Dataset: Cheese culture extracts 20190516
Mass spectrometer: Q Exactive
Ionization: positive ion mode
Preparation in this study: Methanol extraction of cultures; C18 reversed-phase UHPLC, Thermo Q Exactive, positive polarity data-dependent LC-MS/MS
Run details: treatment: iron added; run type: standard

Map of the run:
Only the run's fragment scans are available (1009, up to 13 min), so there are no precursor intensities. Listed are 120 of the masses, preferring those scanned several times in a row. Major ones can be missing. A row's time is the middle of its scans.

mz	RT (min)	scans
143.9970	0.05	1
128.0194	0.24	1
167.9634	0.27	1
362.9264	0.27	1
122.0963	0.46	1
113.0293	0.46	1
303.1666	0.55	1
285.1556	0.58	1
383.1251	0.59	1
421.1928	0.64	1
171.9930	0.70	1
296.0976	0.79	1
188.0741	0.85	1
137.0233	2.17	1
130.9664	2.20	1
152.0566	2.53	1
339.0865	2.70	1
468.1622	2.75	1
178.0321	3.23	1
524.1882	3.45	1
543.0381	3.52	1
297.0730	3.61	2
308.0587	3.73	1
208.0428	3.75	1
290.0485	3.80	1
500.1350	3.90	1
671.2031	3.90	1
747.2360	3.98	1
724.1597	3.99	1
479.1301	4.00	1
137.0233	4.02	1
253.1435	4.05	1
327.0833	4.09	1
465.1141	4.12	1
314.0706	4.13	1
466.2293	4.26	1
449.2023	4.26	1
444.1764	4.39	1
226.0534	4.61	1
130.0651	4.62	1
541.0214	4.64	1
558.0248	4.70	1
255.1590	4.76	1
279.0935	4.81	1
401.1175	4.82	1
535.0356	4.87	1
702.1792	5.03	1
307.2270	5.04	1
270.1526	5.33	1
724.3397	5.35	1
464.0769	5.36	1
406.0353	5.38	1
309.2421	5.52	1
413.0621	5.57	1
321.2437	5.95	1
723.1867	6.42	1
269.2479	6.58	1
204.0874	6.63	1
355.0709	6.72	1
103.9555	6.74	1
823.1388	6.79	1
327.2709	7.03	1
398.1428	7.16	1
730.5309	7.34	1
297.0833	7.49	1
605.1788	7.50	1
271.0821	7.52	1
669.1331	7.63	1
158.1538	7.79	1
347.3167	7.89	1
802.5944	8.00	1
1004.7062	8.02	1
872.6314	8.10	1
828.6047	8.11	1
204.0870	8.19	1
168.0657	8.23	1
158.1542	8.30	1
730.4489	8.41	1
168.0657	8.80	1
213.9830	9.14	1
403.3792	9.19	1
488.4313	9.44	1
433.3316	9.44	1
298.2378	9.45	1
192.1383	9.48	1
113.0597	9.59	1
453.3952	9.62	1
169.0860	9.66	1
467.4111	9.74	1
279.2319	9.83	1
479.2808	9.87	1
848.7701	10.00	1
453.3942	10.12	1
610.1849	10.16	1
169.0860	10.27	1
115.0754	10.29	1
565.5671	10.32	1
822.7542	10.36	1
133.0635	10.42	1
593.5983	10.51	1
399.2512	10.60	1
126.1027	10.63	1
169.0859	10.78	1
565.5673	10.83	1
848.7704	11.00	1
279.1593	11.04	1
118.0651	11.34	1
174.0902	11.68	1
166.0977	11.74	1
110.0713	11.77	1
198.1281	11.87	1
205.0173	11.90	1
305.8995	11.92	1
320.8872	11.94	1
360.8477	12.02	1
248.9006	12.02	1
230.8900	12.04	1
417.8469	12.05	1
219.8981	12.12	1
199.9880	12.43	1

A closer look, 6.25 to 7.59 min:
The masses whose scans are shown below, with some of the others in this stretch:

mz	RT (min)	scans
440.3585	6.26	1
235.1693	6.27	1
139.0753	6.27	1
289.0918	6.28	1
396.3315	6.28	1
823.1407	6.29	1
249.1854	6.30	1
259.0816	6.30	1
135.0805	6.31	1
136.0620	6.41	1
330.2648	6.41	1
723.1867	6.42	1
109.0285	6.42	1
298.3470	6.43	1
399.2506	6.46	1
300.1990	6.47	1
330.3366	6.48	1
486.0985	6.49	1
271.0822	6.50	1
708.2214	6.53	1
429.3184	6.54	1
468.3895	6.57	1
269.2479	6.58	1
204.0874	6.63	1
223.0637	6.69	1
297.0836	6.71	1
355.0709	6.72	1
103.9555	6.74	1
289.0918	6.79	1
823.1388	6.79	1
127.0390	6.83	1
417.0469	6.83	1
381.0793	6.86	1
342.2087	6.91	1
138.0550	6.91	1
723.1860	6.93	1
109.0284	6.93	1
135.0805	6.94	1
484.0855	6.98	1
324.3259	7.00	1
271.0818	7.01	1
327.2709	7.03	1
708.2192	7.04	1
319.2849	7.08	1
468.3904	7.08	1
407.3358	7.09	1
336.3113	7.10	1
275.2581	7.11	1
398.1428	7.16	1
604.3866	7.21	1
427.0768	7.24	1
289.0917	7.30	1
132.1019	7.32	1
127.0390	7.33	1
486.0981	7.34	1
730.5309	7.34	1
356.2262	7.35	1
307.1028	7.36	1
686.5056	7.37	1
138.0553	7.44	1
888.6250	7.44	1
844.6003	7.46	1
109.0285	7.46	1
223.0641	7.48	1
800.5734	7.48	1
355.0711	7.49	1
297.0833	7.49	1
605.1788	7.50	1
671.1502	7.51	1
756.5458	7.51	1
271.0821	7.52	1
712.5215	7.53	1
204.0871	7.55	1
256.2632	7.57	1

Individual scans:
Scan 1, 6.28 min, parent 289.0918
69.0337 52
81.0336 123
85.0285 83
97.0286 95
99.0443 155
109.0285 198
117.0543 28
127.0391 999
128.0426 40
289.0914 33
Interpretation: Composition C12H17O8+; not identified further.
Assigned peaks:
  289.0914 C12H17O8+ precursor
  127.0391 C6H7O3+
  109.0285 C6H5O2+
  99.0443 C5H7O2+
  97.0286 C5H5O2+
  85.0285 C4H5O2+
  81.0336 C5H5O+
  69.0337 C4H5O+

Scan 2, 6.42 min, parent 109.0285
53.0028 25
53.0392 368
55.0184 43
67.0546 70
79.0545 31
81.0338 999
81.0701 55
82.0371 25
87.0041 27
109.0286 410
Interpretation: Composition C6H5O2+; not identified further.
Assigned peaks:
  109.0286 C6H5O2+ precursor
  81.0338 C5H5O+
  55.0184 C3H3O+
  53.0392 C4H5+

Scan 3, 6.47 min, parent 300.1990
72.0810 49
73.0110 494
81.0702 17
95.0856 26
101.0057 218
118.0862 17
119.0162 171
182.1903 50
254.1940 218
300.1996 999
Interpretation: Ion C16H30NO2S+, likely [M+H]+ of C16H29NO2S; structure open. Likely class: Carboxylic acids and derivatives.
Assigned peaks:
  300.1996 C16H30NO2S+ precursor
  254.1940 C15H28NS+
  182.1903 C12H24N+
  119.0162 C4H7O2S+
  101.0057 C4H5OS+
  95.0856 C7H11+
  73.0110 C3H5S+
  72.0810 C4H10N+
Structure candidates for C16H29NO2S [M+H]+, most likely first:
  CCCCCCCCCCCC1=NC(C)(C(=O)O)CS1 (in silico) 17%
  not listed 83%

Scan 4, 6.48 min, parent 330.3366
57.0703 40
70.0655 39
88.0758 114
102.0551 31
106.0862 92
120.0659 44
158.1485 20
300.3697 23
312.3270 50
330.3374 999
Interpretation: Composition C20H44NO2+; not identified further. Likely class: Fatty Acyls.
Assigned peaks:
  330.3374 C20H44NO2+ precursor
  312.3270 C20H42NO+
  57.0703 C4H9+

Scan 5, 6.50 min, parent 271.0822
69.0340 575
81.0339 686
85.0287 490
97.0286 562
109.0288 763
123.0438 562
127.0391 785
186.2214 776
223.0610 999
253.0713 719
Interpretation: Best ion formula, uncertain: C12H15O7+.
Assigned peaks:
  253.0713 C12H13O6+
  223.0610 C11H11O5+
  127.0391 C6H7O3+
  123.0438 C7H7O2+
  109.0288 C6H5O2+
  97.0286 C5H5O2+
  85.0287 C4H5O2+
  81.0339 C5H5O+
  69.0340 C4H5O+

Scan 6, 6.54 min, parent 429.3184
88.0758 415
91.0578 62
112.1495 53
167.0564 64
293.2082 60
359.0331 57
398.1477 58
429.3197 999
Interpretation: Composition C22H46NaO6+; not identified further. This ion alone may not settle the call.

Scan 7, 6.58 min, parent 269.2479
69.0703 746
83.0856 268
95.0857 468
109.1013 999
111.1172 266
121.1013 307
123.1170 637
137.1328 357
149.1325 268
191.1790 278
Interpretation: Ion C17H33O2+, likely [M+H]+ of C17H32O2; structure open.
Assigned peaks:
  191.1790 C14H23+
  137.1328 C10H17+
  123.1170 C9H15+
  121.1013 C9H13+
  111.1172 C8H15+
  109.1013 C8H13+
  95.0857 C7H11+
  83.0856 C6H11+
  69.0703 C5H9+
Structure candidates for C17H32O2 [M+H]+, most likely first:
  CC(O)CC1C(C)(O)CCC2C(C)(C)CCCC21C 16%
  not listed 84%

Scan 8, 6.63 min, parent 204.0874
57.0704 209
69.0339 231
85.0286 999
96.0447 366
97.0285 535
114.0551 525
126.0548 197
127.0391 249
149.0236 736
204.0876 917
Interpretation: Composition C8H14NO5+; not identified further.
Assigned peaks:
  204.0876 C8H14NO5+ precursor
  127.0391 C6H7O3+
  126.0548 C6H8NO2+
  114.0551 C5H8NO2+
  97.0285 C5H5O2+
  96.0447 C5H6NO+
  85.0286 C4H5O2+
  69.0339 C4H5O+
  57.0704 C4H9+
Structure candidates, most likely first:
  N-Acetyl-glucopyranosylamine, CC(=O)NC1OC(CO)C(O)C(O)C1O as [M+H-H2O]+ 5%
  CC1=NC2C(O1)OC(CO)C(O)C2O as [M+H]+ 5%
  CC(=O)NC1C(O)C(O)OC(CO)C1O as [M+H-H2O]+ 4%
  CC1=NC2OC(CO)C(O)C(O)C2O1 as [M+H]+ 3%
  not listed 83%

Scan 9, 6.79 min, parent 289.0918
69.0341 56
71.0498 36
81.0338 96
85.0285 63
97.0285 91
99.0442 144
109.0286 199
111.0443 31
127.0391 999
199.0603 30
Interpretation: Composition C12H17O8+; not identified further.
Assigned peaks:
  127.0391 C6H7O3+
  109.0286 C6H5O2+
  99.0442 C5H7O2+
  97.0285 C5H5O2+
  85.0285 C4H5O2+
  81.0338 C5H5O+
  69.0341 C4H5O+

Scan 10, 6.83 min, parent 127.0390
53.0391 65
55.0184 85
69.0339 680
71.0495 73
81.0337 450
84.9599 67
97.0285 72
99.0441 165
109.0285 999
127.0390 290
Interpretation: Composition C6H7O3+; not identified further.
Assigned peaks:
  127.0390 C6H7O3+ precursor
  109.0285 C6H5O2+
  99.0441 C5H7O2+
  97.0285 C5H5O2+
  81.0337 C5H5O+
  71.0495 C4H7O+
  69.0339 C4H5O+
  55.0184 C3H3O+
  53.0391 C4H5+

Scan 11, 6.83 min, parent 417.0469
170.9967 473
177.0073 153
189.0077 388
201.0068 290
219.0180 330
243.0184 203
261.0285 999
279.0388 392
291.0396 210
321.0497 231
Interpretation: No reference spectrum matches. Formula: undetermined.

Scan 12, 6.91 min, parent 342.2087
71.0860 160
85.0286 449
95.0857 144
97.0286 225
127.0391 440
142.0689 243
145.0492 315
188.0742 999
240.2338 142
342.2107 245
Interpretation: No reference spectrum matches. Candidate ion formulas, none certain: C18H32NO3S+, score 0.32. Fragments with one fitting formula: 127.0391 C6H7O3+, 97.0286 C5H5O2+, 95.0857 C7H11+, 85.0286 C4H5O2+, 71.0860 C5H11+.

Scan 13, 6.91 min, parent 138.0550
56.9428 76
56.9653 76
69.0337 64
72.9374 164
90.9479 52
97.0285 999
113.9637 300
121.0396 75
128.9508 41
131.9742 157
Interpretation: Best ion formula, uncertain: C7H8NO2+.
Assigned peaks:
  97.0285 C5H5O2+
  69.0337 C4H5O+

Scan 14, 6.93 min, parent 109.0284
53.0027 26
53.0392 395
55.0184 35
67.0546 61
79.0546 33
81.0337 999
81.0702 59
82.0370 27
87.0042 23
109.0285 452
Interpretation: Composition C6H5O2+; not identified further.
Assigned peaks:
  109.0285 C6H5O2+ precursor
  81.0337 C5H5O+
  53.0392 C4H5+

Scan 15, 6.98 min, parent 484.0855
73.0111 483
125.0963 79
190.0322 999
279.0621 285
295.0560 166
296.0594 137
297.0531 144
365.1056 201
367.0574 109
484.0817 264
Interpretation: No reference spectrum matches. Formula: undetermined. Fragments with one fitting formula: 125.0963 C8H13O+.

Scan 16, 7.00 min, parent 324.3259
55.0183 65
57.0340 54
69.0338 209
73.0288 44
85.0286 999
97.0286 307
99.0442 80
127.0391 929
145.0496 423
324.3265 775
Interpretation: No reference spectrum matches. Formula: undetermined. Fragments with one fitting formula: 99.0442 C5H7O2+, 97.0286 C5H5O2+, 85.0286 C4H5O2+, 69.0338 C4H5O+, 57.0340 C3H5O+, 55.0183 C3H3O+.

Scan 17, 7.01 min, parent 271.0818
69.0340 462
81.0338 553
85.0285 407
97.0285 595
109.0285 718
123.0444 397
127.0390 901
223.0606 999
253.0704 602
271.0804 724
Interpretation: Best ion formula, uncertain: C12H15O7+.
Assigned peaks:
  271.0804 C12H15O7+ precursor
  253.0704 C12H13O6+
  223.0606 C11H11O5+
  127.0390 C6H7O3+
  123.0444 C7H7O2+
  109.0285 C6H5O2+
  97.0285 C5H5O2+
  85.0285 C4H5O2+
  81.0338 C5H5O+
  69.0340 C4H5O+

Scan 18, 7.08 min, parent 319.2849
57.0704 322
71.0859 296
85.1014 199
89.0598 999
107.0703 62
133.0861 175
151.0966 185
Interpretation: Composition C18H39O4+; not identified further. Likely class: Organooxygen compounds.
Assigned peaks:
  151.0966 C6H15O4+
  107.0703 C4H11O3+
  85.1014 C6H13+
  71.0859 C5H11+
  57.0704 C4H9+

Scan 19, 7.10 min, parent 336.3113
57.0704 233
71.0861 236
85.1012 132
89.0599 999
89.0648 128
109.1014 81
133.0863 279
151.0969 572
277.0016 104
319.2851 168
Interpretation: Triethylene Glycol Monododecyl Ether, CCCCCCCCCCCCOCCOCCOCCO or a close isomer (C18H38O4, [M+NH4]+). Likely class: Organooxygen compounds.
Assigned peaks:
  319.2851 C18H39O4+
  151.0969 C6H15O4+
  109.1014 C8H13+
  85.1012 C6H13+
  71.0861 C5H11+
  57.0704 C4H9+
Structure candidates for C18H38O4 [M+NH4]+, most likely first:
  Triethylene Glycol Monododecyl Ether, CCCCCCCCCCCCOCCOCCOCCO 39%
  2-[2-[2-(10-methylundecoxy)ethoxy]ethoxy]ethanol, CC(C)CCCCCCCCCOCCOCCOCCO 3%
  not listed 58%

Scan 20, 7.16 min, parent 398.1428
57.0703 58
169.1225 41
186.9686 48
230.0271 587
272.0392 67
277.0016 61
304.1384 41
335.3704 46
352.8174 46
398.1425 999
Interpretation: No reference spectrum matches. Candidate ion formulas, none certain: C16H25NNaO9+, score 0.15. Fragments with one fitting formula: 169.1225 C10H17O2+, 57.0703 C4H9+.

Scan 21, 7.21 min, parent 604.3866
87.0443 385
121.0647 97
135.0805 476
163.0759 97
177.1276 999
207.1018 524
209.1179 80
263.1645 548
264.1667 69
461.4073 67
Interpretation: Ion C34H54NO8+, likely [M+NH4]+ of C34H50O8; structure open. Likely class: Benzene and substituted derivatives.
Assigned peaks:
  263.1645 C16H23O3+
  209.1179 C12H17O3+
  207.1018 C12H15O3+
  177.1276 C12H17O+
  163.0759 C10H11O2+
  135.0805 C9H11O+
  121.0647 C8H9O+
  87.0443 C4H7O2+

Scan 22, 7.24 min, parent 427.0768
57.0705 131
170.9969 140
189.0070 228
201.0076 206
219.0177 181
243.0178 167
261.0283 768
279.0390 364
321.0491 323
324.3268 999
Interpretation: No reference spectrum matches. Formula: undetermined. Fragments with one fitting formula: 57.0705 C4H9+.

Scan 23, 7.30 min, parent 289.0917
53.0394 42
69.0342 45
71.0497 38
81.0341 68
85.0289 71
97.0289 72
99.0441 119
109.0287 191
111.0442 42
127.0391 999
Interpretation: Composition C12H17O8+; not identified further.
Assigned peaks:
  127.0391 C6H7O3+
  111.0442 C6H7O2+
  109.0287 C6H5O2+
  99.0441 C5H7O2+
  97.0289 C5H5O2+
  85.0289 C4H5O2+
  81.0341 C5H5O+
  69.0342 C4H5O+
  53.0394 C4H5+

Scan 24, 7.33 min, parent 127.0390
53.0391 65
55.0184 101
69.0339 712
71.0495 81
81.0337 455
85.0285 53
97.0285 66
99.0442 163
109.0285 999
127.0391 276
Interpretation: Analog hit: Monomethyl glutaric acid | COC(=O)CCCC(=O)O | [M+H-H2O]+ | delta -2.0157 | -H2. (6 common, 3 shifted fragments) That gives C6H7O3+. Treat the relationship as a lead only.
Assigned peaks:
  127.0391 C6H7O3+ precursor
  109.0285 C6H5O2+
  99.0442 C5H7O2+
  97.0285 C5H5O2+
  85.0285 C4H5O2+
  81.0337 C5H5O+
  71.0495 C4H7O+
  69.0339 C4H5O+
  55.0184 C3H3O+
  53.0391 C4H5+

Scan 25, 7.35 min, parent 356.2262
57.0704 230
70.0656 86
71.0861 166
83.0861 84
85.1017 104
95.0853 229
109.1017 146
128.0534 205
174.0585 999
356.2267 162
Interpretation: Best ion formula, uncertain: C19H34NO3S+. Likely class: Carboxylic acids and derivatives.
Assigned peaks:
  356.2267 C19H34NO3S+ precursor
  174.0585 C7H12NO2S+
  128.0534 C6H10NS+
  109.1017 C8H13+
  95.0853 C7H11+
  85.1017 C6H13+
  83.0861 C6H11+
  71.0861 C5H11+
  70.0656 C4H8N+
  57.0704 C4H9+
Structure candidates for C19H33NO3S [M+H]+, most likely first:
  CCCCCCCCCCCC(=O)N1C(C(=O)O)CSC1C1CC1 (in silico) 11%
  not listed 89%

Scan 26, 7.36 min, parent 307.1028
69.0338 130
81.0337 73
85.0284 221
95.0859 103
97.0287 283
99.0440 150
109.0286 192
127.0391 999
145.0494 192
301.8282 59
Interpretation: Composition C12H19O9+; not identified further.
Assigned peaks:
  145.0494 C6H9O4+
  127.0391 C6H7O3+
  109.0286 C6H5O2+
  99.0440 C5H7O2+
  97.0287 C5H5O2+
  95.0859 C7H11+
  85.0284 C4H5O2+
  81.0337 C5H5O+
  69.0338 C4H5O+

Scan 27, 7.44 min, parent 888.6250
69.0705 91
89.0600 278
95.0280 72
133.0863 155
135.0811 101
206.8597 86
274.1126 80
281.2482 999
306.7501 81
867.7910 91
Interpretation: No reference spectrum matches. Formula: undetermined. Fragments with one fitting formula: 135.0811 C9H11O+, 133.0863 C6H13O3+, 89.0600 C4H9O2+, 69.0705 C5H9+.

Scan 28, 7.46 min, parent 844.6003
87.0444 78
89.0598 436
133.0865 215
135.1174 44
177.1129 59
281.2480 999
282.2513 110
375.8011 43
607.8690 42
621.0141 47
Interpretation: Best ion formula, uncertain: C42H86NO15+.
Assigned peaks:
  281.2480 C18H33O2+
  177.1129 C8H17O4+
  135.1174 C10H15+
  133.0865 C6H13O3+
  89.0598 C4H9O2+
  87.0444 C4H7O2+
Structure candidates for C42H82O15 [M+NH4]+, most likely first:
  CCCCCCC=CCCCCCCCC(=O)OCCOCCOCCOCCOCCOCCOCCOCCOCCOCCOCCOCCOCCO (in silico) 13%
  not listed 87%

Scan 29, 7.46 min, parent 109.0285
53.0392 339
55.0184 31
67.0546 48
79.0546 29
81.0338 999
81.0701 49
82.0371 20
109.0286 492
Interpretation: Composition C6H5O2+; not identified further.
Assigned peaks:
  109.0286 C6H5O2+ precursor
  81.0338 C5H5O+
  53.0392 C4H5+

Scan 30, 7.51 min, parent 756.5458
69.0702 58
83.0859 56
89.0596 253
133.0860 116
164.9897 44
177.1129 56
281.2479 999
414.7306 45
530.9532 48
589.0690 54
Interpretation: Ion C38H78NO13+, likely [M+NH4]+ of C38H74O13; structure open.
Assigned peaks:
  281.2479 C18H33O2+
  177.1129 C8H17O4+
  133.0860 C6H13O3+
  89.0596 C4H9O2+
  83.0859 C6H11+
  69.0702 C5H9+
Structure candidates for C38H74O13 [M+NH4]+, most likely first:
  CCCCCCC=CCCCCCCCC(=O)OCCOCCOCCOCCOCCOCCOCCOCCOCCOCCOCCO (in silico) 10%
  CCCCCCC(O)CC=CCCCCCCCC(=O)OCCOCCOCCOCCOCCOCCOCCOCCOCCOCCO (in silico) 3%
  not listed 87%

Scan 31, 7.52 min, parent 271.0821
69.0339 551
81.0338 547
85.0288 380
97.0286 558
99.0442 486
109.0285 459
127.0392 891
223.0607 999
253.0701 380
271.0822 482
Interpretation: Composition C12H15O7+; not identified further.
Assigned peaks:
  271.0822 C12H15O7+ precursor
  253.0701 C12H13O6+
  223.0607 C11H11O5+
  127.0392 C6H7O3+
  109.0285 C6H5O2+
  99.0442 C5H7O2+
  97.0286 C5H5O2+
  85.0288 C4H5O2+
  81.0338 C5H5O+
  69.0339 C4H5O+

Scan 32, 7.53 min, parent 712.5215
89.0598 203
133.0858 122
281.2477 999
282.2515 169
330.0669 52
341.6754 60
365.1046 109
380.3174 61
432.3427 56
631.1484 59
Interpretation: Ion C36H74NO12+, likely [M+NH4]+ of C36H70O12; structure open.
Assigned peaks:
  380.3174 C23H42NO3+
  281.2477 C18H33O2+
  133.0858 C6H13O3+
  89.0598 C4H9O2+
Structure candidates for C36H70O12 [M+NH4]+, most likely first:
  CCCCCCC=CCCCCCCCC(=O)OCCOCCOCCOCCOCCOCCOCCOCCOCCOCCO (in silico) 19%
  not listed 81%

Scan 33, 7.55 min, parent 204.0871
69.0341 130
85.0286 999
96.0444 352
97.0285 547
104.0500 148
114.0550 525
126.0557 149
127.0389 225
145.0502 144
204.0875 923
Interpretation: Composition C8H14NO5+; not identified further.
Assigned peaks:
  204.0875 C8H14NO5+ precursor
  145.0502 C6H9O4+
  127.0389 C6H7O3+
  126.0557 C6H8NO2+
  114.0550 C5H8NO2+
  104.0500 C7H6N+
  97.0285 C5H5O2+
  96.0444 C5H6NO+
  85.0286 C4H5O2+
  69.0341 C4H5O+

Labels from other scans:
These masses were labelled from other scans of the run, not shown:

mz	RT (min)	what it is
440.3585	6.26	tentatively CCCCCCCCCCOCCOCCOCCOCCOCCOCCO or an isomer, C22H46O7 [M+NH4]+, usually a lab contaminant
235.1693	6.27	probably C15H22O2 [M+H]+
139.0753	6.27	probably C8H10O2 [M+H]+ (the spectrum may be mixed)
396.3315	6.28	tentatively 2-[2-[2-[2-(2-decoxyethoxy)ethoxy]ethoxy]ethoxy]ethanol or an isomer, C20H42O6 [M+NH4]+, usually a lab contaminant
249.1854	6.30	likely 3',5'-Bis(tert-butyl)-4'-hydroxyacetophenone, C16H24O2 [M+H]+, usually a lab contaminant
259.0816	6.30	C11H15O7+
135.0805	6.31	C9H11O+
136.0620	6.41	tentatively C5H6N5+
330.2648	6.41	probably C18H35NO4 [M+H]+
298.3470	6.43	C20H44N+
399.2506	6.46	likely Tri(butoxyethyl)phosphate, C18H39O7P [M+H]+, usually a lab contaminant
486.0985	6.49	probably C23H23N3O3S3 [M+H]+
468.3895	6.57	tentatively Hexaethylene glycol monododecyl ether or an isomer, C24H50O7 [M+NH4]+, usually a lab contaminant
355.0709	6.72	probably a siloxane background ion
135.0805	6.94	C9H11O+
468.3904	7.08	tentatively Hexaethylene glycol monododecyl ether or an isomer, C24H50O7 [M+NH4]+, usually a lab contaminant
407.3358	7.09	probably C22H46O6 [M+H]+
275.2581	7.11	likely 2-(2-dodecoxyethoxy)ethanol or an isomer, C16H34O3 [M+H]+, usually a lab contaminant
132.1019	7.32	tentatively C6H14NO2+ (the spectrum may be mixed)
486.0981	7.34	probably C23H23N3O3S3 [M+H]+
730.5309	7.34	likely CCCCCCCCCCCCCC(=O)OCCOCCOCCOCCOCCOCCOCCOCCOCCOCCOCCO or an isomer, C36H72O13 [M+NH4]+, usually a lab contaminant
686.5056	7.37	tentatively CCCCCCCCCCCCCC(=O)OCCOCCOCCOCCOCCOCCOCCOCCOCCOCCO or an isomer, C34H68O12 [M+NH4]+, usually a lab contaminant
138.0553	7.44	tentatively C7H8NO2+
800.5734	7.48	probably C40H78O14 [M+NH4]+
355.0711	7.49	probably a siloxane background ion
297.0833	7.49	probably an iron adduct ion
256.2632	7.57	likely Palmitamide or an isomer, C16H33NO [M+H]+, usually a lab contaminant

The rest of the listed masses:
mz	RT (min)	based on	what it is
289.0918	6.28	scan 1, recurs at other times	C12H17O8+ (perhaps background, or a peak's tail)
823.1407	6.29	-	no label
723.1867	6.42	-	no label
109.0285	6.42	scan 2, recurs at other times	C6H5O2+ (perhaps background, or a peak's tail)
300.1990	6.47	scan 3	probably C16H29NO2S [M+H]+
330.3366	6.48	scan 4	C20H44NO2+
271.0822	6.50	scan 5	tentatively C12H15O7+
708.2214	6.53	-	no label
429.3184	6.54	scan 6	probably C22H46NaO6+
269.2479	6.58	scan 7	probably C17H32O2 [M+H]+
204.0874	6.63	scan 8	C8H14NO5+
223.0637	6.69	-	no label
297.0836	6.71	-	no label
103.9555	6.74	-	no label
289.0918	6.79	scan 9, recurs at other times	C12H17O8+ (perhaps background, or a peak's tail)
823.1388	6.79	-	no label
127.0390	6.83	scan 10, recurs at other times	C6H7O3+ (perhaps background, or a peak's tail)
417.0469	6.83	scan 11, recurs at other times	no label (perhaps background, or a peak's tail)
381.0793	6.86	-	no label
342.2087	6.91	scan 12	no label
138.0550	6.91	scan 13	tentatively C7H8NO2+
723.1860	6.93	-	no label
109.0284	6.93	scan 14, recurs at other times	C6H5O2+ (perhaps background, or a peak's tail)
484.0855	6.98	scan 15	no label
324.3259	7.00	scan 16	no label
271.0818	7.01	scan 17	tentatively C12H15O7+
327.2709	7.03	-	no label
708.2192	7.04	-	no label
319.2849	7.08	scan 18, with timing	probably [M+H]+ of the molecule that gives 336.3113 (Triethylene Glycol Monododecyl Ether or an isomer), usually a lab contaminant
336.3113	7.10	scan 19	Triethylene Glycol Monododecyl Ether or an isomer, C18H38O4 [M+NH4]+, usually a lab contaminant
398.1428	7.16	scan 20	no label
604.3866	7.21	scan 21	probably C34H50O8 [M+NH4]+
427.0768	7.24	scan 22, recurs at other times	no label (perhaps background, or a peak's tail)
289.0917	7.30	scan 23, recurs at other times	C12H17O8+ (perhaps background, or a peak's tail)
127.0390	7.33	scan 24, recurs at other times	C6H7O3+ (perhaps background, or a peak's tail)
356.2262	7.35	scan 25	tentatively C19H34NO3S+
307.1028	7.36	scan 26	C12H19O9+
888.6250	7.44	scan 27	no label
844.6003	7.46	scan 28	tentatively C42H86NO15+
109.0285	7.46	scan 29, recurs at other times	C6H5O2+ (perhaps background, or a peak's tail)
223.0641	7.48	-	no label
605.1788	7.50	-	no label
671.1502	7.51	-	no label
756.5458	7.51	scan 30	probably C38H74O13 [M+NH4]+
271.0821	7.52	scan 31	C12H15O7+
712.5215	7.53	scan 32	probably C36H70O12 [M+NH4]+
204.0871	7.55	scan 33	C8H14NO5+

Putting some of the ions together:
- At 7.10 min, 2 masses probably come from one molecule, Triethylene Glycol Monododecyl Ether or an isomer (C18H38O4), usually a lab contaminant: 336.3113 [M+NH4]+ and 319.2849 [M+H]+.